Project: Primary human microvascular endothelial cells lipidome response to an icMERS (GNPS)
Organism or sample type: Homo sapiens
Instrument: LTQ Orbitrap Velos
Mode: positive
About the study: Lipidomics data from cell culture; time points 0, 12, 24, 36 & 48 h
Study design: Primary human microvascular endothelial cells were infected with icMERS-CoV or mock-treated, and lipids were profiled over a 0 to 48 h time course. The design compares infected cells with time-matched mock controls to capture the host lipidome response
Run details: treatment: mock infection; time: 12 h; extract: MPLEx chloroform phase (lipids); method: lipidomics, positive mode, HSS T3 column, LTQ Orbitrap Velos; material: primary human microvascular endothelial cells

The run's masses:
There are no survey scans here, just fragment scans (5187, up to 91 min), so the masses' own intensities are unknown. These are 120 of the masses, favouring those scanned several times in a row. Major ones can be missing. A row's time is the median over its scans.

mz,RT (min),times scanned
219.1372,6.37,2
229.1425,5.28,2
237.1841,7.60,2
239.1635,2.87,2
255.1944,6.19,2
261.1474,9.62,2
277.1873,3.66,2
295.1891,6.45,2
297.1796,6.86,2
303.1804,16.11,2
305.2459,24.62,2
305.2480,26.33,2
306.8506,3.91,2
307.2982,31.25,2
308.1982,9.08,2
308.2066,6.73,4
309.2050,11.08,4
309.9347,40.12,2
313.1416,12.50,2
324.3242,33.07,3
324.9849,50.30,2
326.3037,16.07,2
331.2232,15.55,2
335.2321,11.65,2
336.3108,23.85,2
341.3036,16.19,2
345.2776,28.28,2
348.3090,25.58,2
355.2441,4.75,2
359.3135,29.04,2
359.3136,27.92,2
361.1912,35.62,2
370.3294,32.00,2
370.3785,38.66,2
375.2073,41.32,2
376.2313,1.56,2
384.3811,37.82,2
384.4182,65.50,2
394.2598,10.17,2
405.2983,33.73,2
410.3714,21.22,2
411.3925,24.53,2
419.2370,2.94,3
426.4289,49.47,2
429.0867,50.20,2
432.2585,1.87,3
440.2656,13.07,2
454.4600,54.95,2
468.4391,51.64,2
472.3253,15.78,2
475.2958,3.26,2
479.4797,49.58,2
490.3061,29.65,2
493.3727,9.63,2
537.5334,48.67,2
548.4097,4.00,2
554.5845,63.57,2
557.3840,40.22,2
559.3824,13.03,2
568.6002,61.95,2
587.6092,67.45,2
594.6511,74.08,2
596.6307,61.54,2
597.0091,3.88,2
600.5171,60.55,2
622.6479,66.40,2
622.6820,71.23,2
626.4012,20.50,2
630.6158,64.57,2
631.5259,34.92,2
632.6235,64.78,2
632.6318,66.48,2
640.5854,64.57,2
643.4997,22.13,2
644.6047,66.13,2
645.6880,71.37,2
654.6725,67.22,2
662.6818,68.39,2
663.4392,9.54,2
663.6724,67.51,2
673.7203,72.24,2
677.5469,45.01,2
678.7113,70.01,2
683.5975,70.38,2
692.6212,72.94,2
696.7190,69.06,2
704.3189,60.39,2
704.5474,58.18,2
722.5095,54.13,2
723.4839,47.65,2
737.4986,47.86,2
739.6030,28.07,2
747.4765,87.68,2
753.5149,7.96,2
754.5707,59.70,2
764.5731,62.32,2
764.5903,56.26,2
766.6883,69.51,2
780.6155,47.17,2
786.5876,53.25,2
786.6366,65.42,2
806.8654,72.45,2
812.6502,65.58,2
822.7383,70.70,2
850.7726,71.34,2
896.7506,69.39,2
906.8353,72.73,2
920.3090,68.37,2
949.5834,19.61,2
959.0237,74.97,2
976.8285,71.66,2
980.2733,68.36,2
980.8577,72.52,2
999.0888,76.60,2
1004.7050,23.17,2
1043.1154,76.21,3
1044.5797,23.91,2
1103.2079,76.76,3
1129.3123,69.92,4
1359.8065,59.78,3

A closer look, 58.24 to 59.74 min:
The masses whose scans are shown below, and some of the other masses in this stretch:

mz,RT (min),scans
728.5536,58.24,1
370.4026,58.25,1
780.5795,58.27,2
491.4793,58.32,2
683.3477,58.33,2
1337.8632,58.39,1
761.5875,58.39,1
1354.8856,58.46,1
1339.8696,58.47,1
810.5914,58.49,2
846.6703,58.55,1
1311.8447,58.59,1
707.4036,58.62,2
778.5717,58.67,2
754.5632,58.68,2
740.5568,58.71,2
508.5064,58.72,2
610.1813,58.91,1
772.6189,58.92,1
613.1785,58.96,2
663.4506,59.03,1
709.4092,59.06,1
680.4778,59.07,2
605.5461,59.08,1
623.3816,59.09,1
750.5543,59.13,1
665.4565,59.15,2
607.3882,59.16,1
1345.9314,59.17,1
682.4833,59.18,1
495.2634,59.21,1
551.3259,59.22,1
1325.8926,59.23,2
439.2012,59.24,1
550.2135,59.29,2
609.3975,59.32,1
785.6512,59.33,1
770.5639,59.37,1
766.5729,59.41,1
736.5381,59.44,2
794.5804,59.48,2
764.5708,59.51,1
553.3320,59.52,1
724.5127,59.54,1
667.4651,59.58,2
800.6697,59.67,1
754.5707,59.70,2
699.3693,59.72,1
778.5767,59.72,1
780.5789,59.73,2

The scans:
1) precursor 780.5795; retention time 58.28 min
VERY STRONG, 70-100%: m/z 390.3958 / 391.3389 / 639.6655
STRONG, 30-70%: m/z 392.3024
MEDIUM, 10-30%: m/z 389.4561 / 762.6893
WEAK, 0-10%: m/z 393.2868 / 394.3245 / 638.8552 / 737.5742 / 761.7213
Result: Best ion formula, uncertain: C45H81NO7P+. What was isolated is the M+2 isotope of that ion.

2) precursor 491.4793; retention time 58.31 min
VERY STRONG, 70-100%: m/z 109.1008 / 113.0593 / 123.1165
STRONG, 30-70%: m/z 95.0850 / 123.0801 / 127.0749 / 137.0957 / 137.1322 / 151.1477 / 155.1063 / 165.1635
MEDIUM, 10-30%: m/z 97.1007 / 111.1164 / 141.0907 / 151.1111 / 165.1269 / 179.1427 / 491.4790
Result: Best ion formula, uncertain: C33H63O2+.
Assigned peaks: 95.0850 C7H11+; 97.1007 C7H13+; 109.1008 C8H13+; 111.1164 C8H15+; 113.0593 C6H9O2+; 123.0801 C8H11O+; 123.1165 C9H15+; 127.0749 C7H11O2+; 137.0957 C9H13O+; 137.1322 C10H17+; 141.0907 C8H13O2+; 151.1111 C10H15O+; 151.1477 C11H19+; 155.1063 C9H15O2+; 165.1269 C11H17O+; 165.1635 C12H21+; 179.1427 C12H19O+; 491.4790 C33H63O2+ precursor

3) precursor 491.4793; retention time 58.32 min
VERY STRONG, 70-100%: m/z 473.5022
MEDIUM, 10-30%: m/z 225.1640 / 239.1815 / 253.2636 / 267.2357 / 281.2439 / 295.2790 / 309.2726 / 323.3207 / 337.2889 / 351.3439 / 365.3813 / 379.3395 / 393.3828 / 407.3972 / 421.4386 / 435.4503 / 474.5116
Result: Best ion formula, uncertain: C33H63O2+. A better scan would help confirm this. Much of the strong signal is not assigned to this ion.

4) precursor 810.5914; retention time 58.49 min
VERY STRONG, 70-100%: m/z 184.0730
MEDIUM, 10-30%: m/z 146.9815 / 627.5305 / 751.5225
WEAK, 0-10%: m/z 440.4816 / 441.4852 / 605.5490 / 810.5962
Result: Composition C44H86NNaO8P+; not identified further.
Assigned peaks: 146.9815 C2H5NaO4P+; 751.5225 C41H77NaO8P+ (C3H9N lost); 810.5962 C44H86NNaO8P+ precursor

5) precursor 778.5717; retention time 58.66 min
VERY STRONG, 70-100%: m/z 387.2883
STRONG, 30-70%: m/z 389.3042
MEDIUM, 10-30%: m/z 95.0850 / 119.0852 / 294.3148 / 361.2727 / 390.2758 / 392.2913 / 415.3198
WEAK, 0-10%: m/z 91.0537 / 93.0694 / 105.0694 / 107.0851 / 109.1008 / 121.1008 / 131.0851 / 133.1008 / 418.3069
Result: Composition C45H81NO7P+; not identified further.
Assigned peaks: 91.0537 C7H7+; 93.0694 C7H9+; 95.0850 C7H11+; 105.0694 C8H9+; 107.0851 C8H11+; 109.1008 C8H13+; 119.0852 C9H11+; 121.1008 C9H13+; 131.0851 C10H11+; 133.1008 C10H13+; 294.3148 C20H40N+; 361.2727 C23H37O3+; 387.2883 C25H39O3+; 389.3042 C25H41O3+; 390.2758 C20H41NO4P+; 392.2913 C20H43NO4P+; 415.3198 C27H43O3+; 418.3069 C22H45NO4P+

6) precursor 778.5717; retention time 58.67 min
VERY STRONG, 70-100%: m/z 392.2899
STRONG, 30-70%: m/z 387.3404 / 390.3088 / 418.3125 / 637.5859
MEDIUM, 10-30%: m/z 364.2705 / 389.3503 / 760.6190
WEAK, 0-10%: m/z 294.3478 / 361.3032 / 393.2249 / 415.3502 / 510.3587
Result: Best ion formula, uncertain: C45H81NO7P+.

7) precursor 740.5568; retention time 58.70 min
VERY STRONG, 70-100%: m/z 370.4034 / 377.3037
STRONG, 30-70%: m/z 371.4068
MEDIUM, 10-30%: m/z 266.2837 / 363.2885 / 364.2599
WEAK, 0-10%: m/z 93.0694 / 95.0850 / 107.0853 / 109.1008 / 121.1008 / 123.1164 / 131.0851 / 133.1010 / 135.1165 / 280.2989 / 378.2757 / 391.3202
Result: Composition C42H79NO7P+; not identified further.
Assigned peaks: 93.0694 C7H9+; 95.0850 C7H11+; 107.0853 C8H11+; 109.1008 C8H13+; 121.1008 C9H13+; 135.1165 C10H15+; 266.2837 C18H36N+; 280.2989 C19H38N+; 363.2885 C23H39O3+; 364.2599 C18H39NO4P+; 370.4034 C24H52NO+; 377.3037 C24H41O3+; 378.2757 C19H41NO4P+; 391.3202 C25H43O3+

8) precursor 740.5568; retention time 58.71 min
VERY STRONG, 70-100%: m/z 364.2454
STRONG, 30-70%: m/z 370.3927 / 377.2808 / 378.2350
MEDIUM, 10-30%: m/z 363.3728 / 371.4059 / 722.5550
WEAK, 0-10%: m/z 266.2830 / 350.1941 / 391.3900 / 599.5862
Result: Best ion formula, uncertain: C42H79NO7P+.
Assigned peaks: 364.2454 C21H34NO4+

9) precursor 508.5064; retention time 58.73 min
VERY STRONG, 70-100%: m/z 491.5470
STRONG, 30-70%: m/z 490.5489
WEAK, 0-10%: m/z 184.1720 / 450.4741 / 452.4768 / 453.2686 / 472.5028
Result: Best ion formula, uncertain: C33H66NO2+. A better scan would help confirm this.

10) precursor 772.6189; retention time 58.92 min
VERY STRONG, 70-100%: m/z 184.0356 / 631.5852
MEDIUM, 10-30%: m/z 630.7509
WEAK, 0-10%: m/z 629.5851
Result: Best ion formula, uncertain: C44H87NO7P+. A better scan would help confirm this.

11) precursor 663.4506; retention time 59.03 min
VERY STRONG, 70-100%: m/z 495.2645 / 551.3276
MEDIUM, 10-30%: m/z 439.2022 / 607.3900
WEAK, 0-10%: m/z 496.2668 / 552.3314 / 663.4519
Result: Likely Tris(2,4-di-tert-butylphenyl)phosphate, CC(C)(C)c1ccc(OP(=O)(Oc2ccc(C(C)(C)C)cc2C(C)(C)C)Oc2ccc(C(C)(C)C)cc2C(C)(C)C)c(C(C)(C)C)c1 (C42H63O4P, [M+H]+).
Assigned peaks: 439.2022 C26H32O4P+; 495.2645 C30H40O4P+ (C12H24 lost); 551.3276 C34H48O4P+ (C8H16 lost); 607.3900 C38H56O4P+ (C4H8 lost); 663.4519 C42H64O4P+ precursor
Ranked candidates for C42H63O4P [M+H]+: Tris(2,4-di-tert-butylphenyl)phosphate, CC(C)(C)c1ccc(OP(=O)(Oc2ccc(C(C)(C)C)cc2C(C)(C)C)Oc2ccc(C(C)(C)C)cc2C(C)(C)C)c(C(C)(C)C)c1: 83%; none of these: 17%

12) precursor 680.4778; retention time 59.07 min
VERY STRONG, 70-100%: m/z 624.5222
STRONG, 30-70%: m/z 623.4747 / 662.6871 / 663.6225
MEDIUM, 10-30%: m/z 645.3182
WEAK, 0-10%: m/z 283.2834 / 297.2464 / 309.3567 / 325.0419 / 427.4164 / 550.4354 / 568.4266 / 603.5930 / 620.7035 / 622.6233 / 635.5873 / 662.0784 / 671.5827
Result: Best ion formula, uncertain: C42H67NO4P+. Another ion of the same compound would help confirm this. Much of the strong signal is not assigned to this ion.

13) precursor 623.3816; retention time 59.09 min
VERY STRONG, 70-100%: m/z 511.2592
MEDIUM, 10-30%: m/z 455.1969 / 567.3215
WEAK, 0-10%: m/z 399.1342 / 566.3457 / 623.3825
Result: Candidate ion formulas, none certain: C40H51N2O4+ 0.09. Mass differences fit C4H8 to 567.3215.

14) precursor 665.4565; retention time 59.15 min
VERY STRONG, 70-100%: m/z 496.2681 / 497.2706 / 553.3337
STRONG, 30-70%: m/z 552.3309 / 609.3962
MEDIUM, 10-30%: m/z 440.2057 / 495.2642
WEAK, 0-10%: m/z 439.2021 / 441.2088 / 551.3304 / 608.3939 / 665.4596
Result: Best ion formula, uncertain: C42H64O4P+. What was isolated is the M+2 isotope of that ion.

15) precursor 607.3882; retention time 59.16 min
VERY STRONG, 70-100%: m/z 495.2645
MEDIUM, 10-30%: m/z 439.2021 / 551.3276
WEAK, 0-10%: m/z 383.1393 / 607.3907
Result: Ion C38H56O4P+, likely [M+H]+ of C38H55O4P; structure open. Class: Organic phosphoric acids and derivatives.
Assigned peaks: 439.2021 C26H32O4P+ (C12H24 lost); 495.2645 C30H40O4P+ (C8H16 lost); 551.3276 C34H48O4P+ (C4H8 lost); 607.3907 C38H56O4P+ precursor
Ranked candidates for C38H55O4P [M+H]+: CC(C)(C)c1ccc(OP(=O)(Oc2ccc(C(C)(C)C)cc2C(C)(C)C)Oc2ccc(C(C)(C)C)cc2C(C)(C)C)cc1 (in silico): 16%; (2-tert-butylphenyl) bis(2,4-ditert-butylphenyl) phosphate, CC(C)(C)c1ccc(OP(=O)(Oc2ccccc2C(C)(C)C)Oc2ccc(C(C)(C)C)cc2C(C)(C)C)c(C(C)(C)C)c1: 4%; none of these: 80%

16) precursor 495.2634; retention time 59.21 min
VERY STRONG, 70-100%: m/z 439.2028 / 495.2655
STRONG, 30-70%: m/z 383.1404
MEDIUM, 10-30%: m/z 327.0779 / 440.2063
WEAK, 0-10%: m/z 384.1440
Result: Composition C30H40O4P+; not identified further.
Assigned peaks: 327.0779 C18H16O4P+ (C12H24 lost); 383.1404 C22H24O4P+ (C8H16 lost); 439.2028 C26H32O4P+ (C4H8 lost); 495.2655 C30H40O4P+ precursor

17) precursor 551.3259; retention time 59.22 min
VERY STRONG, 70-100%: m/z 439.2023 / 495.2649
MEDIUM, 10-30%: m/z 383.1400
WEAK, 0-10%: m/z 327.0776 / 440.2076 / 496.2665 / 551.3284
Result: Tentatively bis(2,4-ditert-butylphenyl) phenyl phosphate, CC(C)(C)c1ccc(OP(=O)(Oc2ccccc2)Oc2ccc(C(C)(C)C)cc2C(C)(C)C)c(C(C)(C)C)c1 (C34H47O4P, [M+H]+).
Assigned peaks: 383.1400 C22H24O4P+ (C12H24 lost); 439.2023 C26H32O4P+ (C8H16 lost); 495.2649 C30H40O4P+ (C4H8 lost); 551.3284 C34H48O4P+ precursor
Ranked candidates for C34H47O4P [M+H]+: bis(2,4-ditert-butylphenyl) phenyl phosphate, CC(C)(C)c1ccc(OP(=O)(Oc2ccccc2)Oc2ccc(C(C)(C)C)cc2C(C)(C)C)c(C(C)(C)C)c1: 55%; none of these: 45%

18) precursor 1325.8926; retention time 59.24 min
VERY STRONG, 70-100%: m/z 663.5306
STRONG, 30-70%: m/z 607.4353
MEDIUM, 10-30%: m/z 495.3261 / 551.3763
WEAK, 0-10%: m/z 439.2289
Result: Composition C84H127O8P2+; not identified further. Another ion of the same compound would help confirm this. Much of the strong signal is not assigned to this ion.

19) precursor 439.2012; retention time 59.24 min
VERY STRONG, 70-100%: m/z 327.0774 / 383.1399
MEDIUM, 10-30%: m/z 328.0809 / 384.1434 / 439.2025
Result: Ion C26H32O4P+, likely [M+H]+ of C26H31O4P; structure open.
Assigned peaks: 327.0774 C18H16O4P+ (C8H16 lost); 383.1399 C22H24O4P+ (C4H8 lost); 439.2025 C26H32O4P+ precursor

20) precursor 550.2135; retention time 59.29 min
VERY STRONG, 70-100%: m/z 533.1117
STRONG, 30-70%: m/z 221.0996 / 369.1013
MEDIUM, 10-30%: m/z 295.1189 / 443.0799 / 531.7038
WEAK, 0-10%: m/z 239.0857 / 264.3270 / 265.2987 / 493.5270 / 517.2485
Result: Reads as siloxane background ion. A better scan would help confirm this.

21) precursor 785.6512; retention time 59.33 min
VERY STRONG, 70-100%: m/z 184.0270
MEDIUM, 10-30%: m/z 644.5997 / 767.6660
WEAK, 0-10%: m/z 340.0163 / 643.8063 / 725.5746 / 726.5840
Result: Probably SM 40:2;O2, C45H89N2O6P, as [M+H]+.

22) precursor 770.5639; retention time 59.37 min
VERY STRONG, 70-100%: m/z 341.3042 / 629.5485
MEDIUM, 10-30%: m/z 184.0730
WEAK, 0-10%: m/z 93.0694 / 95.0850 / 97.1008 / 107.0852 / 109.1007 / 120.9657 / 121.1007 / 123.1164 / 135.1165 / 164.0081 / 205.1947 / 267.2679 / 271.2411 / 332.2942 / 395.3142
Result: Composition C43H81NO8P+; not identified further. Class: Glycerophospholipids.
Assigned peaks: 93.0694 C7H9+; 95.0850 C7H11+; 107.0852 C8H11+; 109.1007 C8H13+; 121.1007 C9H13+; 123.1164 C9H15+; 135.1165 C10H15+; 184.0730 C5H15NO4P+; 205.1947 C15H25+; 267.2679 C18H35O+; 271.2411 C20H31+; 332.2942 C22H38NO+; 341.3042 C21H41O3+; 395.3142 C24H43O4+; 629.5485 C41H73O4+ (C2H8NO4P lost)

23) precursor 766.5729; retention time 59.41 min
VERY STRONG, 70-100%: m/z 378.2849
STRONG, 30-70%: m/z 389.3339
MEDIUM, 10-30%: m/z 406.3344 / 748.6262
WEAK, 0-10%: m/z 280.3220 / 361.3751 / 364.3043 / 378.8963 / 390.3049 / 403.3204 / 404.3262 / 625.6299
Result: Best ion formula, uncertain: C44H81NO7P+.

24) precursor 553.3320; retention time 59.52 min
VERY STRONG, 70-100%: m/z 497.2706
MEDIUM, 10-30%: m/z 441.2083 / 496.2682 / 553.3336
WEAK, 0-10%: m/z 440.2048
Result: Candidate ion formulas, none certain: C28H50NaO9+ 0.09; C30H49O9+ 0.09. Mass differences fit C4H8 to 497.2706.

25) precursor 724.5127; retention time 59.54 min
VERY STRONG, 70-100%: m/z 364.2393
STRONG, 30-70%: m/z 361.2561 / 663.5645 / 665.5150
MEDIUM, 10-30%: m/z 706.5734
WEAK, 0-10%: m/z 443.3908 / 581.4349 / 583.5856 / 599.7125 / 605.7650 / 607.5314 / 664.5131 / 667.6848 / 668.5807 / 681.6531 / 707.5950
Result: Candidate ion formulas, none certain: C44H70NO7+ 0.34.

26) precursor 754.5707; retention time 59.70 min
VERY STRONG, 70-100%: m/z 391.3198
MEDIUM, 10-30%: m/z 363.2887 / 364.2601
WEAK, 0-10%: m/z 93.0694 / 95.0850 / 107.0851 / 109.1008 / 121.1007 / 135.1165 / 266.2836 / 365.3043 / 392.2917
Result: Composition C43H81NO7P+; not identified further.
Assigned peaks: 95.0850 C7H11+; 109.1008 C8H13+; 266.2836 C18H36N+; 363.2887 C23H39O3+; 364.2601 C18H39NO4P+; 365.3043 C23H41O3+; 391.3198 C25H43O3+

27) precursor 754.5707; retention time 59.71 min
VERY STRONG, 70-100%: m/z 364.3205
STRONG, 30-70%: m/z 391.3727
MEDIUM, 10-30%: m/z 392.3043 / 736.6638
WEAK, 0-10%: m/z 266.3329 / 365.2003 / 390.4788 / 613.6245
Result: Composition C43H81NO7P+; not identified further. Class: Glycerophospholipids. A better scan would help confirm this.
Assigned peaks: 364.3205 C23H42NO2+

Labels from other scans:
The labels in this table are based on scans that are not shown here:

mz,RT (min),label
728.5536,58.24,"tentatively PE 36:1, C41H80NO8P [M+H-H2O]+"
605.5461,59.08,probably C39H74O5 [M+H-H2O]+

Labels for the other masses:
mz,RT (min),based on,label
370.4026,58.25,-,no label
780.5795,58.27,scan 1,perhaps an isotope peak of C45H81NO7P+
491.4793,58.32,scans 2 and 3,tentatively C33H63O2+
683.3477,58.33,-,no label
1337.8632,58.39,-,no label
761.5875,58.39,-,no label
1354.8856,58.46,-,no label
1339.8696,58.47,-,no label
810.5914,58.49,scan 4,C44H86NNaO8P+
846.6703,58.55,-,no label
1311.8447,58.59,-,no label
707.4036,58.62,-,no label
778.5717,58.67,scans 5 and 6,C45H81NO7P+
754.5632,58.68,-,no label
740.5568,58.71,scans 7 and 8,C42H79NO7P+
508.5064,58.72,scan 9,tentatively C33H66NO2+
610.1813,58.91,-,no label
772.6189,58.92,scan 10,tentatively C44H87NO7P+
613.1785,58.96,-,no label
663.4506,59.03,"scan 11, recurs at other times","likely Tris(2,4-di-tert-butylphenyl)phosphate, C42H63O4P [M+H]+, usually a lab contaminant (perhaps background, or a peak's tail)"
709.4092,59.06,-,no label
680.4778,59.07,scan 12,tentatively C42H67NO4P+ (the spectrum may be mixed)
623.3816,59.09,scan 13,no label
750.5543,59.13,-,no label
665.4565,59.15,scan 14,perhaps an isotope peak of C42H64O4P+
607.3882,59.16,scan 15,probably C38H55O4P [M+H]+
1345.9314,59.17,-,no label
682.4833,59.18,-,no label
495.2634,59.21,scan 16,C30H40O4P+
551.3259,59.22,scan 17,"tentatively bis(2,4-ditert-butylphenyl) phenyl phosphate, C34H47O4P [M+H]+, usually a lab contaminant"
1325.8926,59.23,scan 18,probably C84H127O8P2+ (the spectrum may be mixed)
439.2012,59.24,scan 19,probably C26H31O4P [M+H]+
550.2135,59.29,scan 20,probably a siloxane background ion
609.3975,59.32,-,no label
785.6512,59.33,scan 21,"likely SM 40:2;O2, C45H89N2O6P [M+H]+"
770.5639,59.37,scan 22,C43H81NO8P+
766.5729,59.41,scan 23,tentatively C44H81NO7P+
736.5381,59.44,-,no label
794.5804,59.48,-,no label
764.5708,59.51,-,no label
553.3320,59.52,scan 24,no label
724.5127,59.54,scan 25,no label
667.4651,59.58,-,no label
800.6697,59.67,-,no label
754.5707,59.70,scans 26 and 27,C43H81NO7P+
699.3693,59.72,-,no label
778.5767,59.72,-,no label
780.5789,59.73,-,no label